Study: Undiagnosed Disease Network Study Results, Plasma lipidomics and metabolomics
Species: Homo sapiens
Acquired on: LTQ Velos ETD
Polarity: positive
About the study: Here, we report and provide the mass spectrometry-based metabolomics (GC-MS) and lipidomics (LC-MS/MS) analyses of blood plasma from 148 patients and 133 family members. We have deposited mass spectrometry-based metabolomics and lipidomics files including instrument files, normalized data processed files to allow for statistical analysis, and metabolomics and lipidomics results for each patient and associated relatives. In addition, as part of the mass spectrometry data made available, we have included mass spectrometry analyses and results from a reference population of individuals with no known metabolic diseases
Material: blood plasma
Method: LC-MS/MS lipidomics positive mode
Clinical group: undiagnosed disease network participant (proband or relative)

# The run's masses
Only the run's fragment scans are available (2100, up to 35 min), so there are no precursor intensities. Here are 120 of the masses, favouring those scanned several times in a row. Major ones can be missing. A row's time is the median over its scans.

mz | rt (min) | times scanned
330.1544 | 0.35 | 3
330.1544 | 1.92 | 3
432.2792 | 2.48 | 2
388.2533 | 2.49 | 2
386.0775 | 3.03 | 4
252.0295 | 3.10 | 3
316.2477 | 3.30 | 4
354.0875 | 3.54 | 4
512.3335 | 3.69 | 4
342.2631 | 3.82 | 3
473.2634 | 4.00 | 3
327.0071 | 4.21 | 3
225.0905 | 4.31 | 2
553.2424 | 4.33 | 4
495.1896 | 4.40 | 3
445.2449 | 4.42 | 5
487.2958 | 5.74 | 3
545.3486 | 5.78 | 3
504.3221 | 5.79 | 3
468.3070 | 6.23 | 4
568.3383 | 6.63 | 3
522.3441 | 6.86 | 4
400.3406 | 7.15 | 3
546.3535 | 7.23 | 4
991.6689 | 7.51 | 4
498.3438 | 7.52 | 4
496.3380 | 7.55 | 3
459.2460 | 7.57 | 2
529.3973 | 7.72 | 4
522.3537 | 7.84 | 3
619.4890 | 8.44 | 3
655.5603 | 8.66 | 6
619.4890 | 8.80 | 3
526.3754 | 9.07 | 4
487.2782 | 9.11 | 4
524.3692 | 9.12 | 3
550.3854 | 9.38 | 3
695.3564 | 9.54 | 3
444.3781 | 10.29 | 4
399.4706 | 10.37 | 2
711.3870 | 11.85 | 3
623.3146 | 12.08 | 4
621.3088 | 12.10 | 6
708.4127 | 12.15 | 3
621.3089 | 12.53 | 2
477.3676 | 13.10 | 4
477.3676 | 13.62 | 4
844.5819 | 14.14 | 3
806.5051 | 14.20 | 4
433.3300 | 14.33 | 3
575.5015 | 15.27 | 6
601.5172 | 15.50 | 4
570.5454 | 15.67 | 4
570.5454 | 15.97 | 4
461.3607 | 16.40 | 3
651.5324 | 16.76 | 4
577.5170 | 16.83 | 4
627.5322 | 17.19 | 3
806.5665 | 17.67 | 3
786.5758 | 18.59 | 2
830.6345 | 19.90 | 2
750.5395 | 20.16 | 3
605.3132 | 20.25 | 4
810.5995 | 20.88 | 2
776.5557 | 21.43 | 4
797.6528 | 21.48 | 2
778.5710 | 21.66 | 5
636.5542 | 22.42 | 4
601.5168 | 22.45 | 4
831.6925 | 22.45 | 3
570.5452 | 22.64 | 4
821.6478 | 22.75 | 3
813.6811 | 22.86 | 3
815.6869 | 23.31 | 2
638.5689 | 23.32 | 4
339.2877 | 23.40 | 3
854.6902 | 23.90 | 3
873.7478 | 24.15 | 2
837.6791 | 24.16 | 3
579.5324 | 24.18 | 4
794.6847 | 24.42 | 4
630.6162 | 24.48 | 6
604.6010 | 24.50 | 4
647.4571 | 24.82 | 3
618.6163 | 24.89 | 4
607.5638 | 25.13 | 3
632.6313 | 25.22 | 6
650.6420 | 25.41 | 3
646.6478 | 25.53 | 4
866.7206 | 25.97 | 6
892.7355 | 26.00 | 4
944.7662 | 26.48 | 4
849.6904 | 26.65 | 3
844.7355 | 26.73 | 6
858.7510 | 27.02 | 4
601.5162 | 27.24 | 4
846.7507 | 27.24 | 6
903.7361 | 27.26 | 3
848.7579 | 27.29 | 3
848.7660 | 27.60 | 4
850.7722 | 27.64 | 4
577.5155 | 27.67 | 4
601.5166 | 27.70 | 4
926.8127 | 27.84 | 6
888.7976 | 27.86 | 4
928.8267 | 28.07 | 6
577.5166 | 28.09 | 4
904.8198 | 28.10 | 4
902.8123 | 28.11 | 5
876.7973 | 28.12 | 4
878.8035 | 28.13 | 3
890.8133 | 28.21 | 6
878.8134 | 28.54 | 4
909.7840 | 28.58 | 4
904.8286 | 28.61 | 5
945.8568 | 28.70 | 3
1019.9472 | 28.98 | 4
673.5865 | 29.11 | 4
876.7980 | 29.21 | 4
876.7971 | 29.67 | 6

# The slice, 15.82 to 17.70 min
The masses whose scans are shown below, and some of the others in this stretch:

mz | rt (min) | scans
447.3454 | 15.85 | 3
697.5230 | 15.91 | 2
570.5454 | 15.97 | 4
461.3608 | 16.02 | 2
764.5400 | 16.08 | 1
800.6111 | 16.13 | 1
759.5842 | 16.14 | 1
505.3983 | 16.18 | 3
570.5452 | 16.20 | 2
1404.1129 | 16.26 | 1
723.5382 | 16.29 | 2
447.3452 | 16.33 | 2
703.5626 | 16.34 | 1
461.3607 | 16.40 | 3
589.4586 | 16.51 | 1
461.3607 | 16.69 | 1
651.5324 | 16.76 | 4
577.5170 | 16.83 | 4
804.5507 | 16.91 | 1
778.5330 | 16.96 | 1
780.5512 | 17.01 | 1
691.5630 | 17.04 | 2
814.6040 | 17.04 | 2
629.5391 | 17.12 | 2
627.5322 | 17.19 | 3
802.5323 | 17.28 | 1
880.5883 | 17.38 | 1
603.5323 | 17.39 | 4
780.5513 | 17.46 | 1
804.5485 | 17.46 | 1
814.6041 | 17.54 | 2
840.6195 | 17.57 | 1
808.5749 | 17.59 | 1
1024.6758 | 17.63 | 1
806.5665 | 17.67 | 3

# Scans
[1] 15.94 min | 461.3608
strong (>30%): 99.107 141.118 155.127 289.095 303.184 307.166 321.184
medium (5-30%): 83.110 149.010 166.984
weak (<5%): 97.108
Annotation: Composition C29H49O4+; not identified further. This scan alone may not settle the call. Some main peaks are unassigned, so the spectrum may be mixed.

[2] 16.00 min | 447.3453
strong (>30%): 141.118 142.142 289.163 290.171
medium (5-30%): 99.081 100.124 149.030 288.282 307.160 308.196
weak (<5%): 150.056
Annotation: Best ion formula, uncertain: C28H47O4+. This scan alone may not settle the call. Some main peaks are unassigned, so the spectrum may be mixed.

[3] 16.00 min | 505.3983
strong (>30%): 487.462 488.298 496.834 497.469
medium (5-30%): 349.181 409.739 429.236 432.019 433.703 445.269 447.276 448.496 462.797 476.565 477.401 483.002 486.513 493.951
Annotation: Best ion formula, uncertain: C30H53N2O4+. This scan alone may not settle the call. Some main peaks are unassigned, so the spectrum may be mixed.

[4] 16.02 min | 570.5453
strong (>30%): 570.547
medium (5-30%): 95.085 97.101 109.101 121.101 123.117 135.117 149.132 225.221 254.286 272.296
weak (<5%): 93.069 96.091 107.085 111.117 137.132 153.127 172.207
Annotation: Fragments with one fitting formula: 153.127 C10H17O+, 149.132 C11H17+, 137.132 C10H17+, 135.117 C10H15+, 123.117 C9H15+, 121.101 C9H13+, 111.117 C8H15+, 109.101 C8H13+, 107.085 C8H11+, 97.101 C7H13+, 95.085 C7H11+, 93.069 C7H9+.

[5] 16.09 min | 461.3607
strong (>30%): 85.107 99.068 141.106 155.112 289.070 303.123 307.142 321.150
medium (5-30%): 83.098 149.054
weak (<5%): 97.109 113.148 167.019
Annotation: Best ion formula, uncertain: C29H49O4+. This scan alone may not settle the call. Some main peaks are unassigned, so the spectrum may be mixed.

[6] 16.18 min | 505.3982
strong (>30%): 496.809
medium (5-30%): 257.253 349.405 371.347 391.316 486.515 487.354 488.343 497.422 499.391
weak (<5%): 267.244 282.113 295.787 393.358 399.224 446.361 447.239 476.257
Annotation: Best ion formula, uncertain: C30H53N2O4+. This scan alone may not settle the call. Some main peaks are unassigned, so the spectrum may be mixed.

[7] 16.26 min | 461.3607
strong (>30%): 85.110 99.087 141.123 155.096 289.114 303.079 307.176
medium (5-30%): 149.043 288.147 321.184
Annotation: Best ion formula, uncertain: C29H49O4+. This scan alone may not settle the call. Some main peaks are unassigned, so the spectrum may be mixed.

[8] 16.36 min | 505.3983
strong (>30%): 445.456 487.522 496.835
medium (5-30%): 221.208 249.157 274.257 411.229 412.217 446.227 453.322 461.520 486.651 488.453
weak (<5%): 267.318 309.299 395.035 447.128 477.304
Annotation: Best ion formula, uncertain: C30H53N2O4+. This scan alone may not settle the call. Some main peaks are unassigned, so the spectrum may be mixed.

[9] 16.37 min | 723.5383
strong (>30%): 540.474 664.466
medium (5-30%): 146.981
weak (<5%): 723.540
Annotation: A weak lead: SM 34:2;O2, C39H77N2O6P, [M+Na]+. Estimated probability 0.55.
Fragment ions:
- 723.540 C39H77N2NaO6P+ (precursor)
- 664.466 C36H68NNaO6P+ (loss of C3H9N)
- 540.474 C34H63NNaO2+
- 146.981 C2H5NaO4P+

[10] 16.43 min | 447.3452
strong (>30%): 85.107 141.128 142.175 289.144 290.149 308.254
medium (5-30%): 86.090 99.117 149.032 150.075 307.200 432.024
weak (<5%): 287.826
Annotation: Best ion formula, uncertain: C28H47O4+. This scan alone may not settle the call. Some main peaks are unassigned, so the spectrum may be mixed.

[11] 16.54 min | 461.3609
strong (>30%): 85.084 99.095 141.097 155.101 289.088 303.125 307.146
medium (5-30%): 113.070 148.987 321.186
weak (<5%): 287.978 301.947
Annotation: Composition C29H49O4+; not identified further. This scan alone may not settle the call. Some main peaks are unassigned, so the spectrum may be mixed.

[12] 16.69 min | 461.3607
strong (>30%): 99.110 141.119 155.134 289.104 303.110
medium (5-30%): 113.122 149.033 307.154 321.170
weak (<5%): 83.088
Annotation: Best ion formula, uncertain: C29H49O4+. This scan alone may not settle the call. Some main peaks are unassigned, so the spectrum may be mixed.

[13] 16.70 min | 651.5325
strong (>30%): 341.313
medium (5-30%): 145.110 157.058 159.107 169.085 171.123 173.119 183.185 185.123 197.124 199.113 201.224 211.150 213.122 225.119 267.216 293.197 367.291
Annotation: Composition C43H71O4+; not identified further. This scan alone may not settle the call. Some main peaks are unassigned, so the spectrum may be mixed.

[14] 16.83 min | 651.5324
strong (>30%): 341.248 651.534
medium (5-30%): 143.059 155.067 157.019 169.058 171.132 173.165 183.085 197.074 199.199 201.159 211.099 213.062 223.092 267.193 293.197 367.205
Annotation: Ion C43H71O4+, likely [M+H-H2O]+ of C43H72O5; structure open. Estimated probability 0.88. Likely class: Glycerolipids. This scan alone may not settle the call.
Fragment ions:
- 651.534 C43H71O4+ (precursor)
- 341.248 C23H33O2+

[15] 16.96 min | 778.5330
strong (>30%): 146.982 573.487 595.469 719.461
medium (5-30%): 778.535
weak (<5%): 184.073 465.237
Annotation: Best ion formula, uncertain: C42H78NNaO8P+. Estimated probability 0.51.
Fragment ions:
- 778.535 C42H78NNaO8P+ (precursor)
- 719.461 C39H69NaO8P+ (loss of C3H9N)
- 573.487 C37H65O4+
- 146.982 C2H5NaO4P+

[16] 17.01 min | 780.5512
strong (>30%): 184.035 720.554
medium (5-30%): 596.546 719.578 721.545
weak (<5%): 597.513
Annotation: Best ion formula, uncertain: C44H79NO8P+.

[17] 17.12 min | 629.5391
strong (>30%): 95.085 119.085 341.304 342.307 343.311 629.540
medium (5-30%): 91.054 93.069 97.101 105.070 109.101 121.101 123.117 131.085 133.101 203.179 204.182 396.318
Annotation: Best ion formula, uncertain: C41H71O4+. What was isolated is the M+2 isotope of that ion. Estimated probability 0.66.

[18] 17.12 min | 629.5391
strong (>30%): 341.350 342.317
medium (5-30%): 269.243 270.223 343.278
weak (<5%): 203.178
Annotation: Best ion formula, uncertain: C41H71O4+. What was isolated is the M+2 isotope of that ion.

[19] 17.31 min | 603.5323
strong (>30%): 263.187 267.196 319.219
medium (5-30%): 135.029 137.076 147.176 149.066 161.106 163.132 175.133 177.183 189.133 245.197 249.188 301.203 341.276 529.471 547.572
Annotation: Best ion formula, uncertain: C39H71O4+. This scan alone may not settle the call.

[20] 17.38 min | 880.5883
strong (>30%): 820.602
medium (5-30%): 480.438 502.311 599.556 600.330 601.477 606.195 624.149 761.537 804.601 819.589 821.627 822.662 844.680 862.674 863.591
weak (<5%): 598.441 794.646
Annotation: Best ion formula, uncertain: C45H87NO13P+. This scan alone may not settle the call. Estimated probability 0.71.
Fragment ions:
- 599.556 C44H71+
- 598.441 C30H65NO8P+
- 502.311 C26H46O9+•
- 480.438 C30H58NO3+

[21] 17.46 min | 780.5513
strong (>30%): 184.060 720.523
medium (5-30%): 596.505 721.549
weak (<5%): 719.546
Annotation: Probably PC 36:5, C44H78NO8P, as [M+H]+. Estimated probability 0.80.
Fragment ions:
- 721.549 C43H78O6P+ (loss of CHNO2)
- 184.060 C8H10NO4+

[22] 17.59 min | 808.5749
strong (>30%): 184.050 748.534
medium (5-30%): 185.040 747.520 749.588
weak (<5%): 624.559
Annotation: Best ion formula, uncertain: C46H81NO8P+. What was isolated is the M+2 isotope of that ion.

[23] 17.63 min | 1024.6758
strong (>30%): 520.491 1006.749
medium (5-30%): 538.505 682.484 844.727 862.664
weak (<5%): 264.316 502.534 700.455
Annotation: Best ion formula, uncertain: C52H98NO18+. This scan alone may not settle the call. Some main peaks are unassigned, so the spectrum may be mixed.

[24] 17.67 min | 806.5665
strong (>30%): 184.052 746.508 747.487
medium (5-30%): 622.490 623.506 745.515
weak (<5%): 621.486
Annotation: Ion C46H81NO8P+, likely [M+H]+ of C46H80NO8P; structure open. This scan alone may not settle the call. Estimated probability 0.74.
Fragment ions:
- 746.508 C43H73NO7P+ (loss of C3H8O)
- 745.515 C44H74O7P+ (loss of C2H7NO)

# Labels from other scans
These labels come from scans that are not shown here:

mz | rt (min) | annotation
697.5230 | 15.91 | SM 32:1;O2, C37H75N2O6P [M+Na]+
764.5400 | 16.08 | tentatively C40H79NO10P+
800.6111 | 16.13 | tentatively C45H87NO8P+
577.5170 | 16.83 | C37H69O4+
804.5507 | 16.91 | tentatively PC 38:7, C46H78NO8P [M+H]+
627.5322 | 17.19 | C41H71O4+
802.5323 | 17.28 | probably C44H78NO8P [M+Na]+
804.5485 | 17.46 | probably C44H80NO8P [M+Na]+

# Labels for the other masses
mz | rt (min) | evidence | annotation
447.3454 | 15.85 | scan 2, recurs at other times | tentatively C28H47O4+ (the spectrum may be mixed) (perhaps background, or a peak's tail)
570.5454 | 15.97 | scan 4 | unknown
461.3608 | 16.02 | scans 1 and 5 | probably C29H49O4+ (the spectrum may be mixed)
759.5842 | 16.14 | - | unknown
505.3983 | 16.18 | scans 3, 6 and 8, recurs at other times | tentatively C30H53N2O4+ (the spectrum may be mixed) (perhaps background, or a peak's tail)
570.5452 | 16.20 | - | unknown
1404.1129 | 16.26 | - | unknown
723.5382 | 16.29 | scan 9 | tentatively SM 34:2;O2, C39H77N2O6P [M+Na]+
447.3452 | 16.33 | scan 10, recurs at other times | tentatively C28H47O4+ (the spectrum may be mixed) (perhaps background, or a peak's tail)
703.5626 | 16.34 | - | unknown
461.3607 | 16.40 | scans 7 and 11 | tentatively C29H49O4+ (the spectrum may be mixed)
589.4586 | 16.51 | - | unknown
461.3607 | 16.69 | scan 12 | tentatively C29H49O4+ (the spectrum may be mixed)
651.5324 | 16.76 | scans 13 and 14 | probably C43H72O5 [M+H-H2O]+
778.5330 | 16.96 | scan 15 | tentatively C42H78NNaO8P+
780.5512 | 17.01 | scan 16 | tentatively C44H79NO8P+
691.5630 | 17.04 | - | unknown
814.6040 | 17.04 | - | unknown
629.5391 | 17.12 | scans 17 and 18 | perhaps an isotope peak of C41H71O4+
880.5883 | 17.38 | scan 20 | tentatively C45H87NO13P+
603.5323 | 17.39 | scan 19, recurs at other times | tentatively C39H71O4+ (perhaps background, or a peak's tail)
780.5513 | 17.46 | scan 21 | likely PC 36:5, C44H78NO8P [M+H]+
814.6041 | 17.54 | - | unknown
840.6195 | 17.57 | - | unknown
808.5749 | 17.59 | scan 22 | perhaps an isotope peak of C46H81NO8P+
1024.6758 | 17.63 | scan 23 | tentatively C52H98NO18+ (the spectrum may be mixed)
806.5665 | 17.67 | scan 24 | probably C46H80NO8P [M+H]+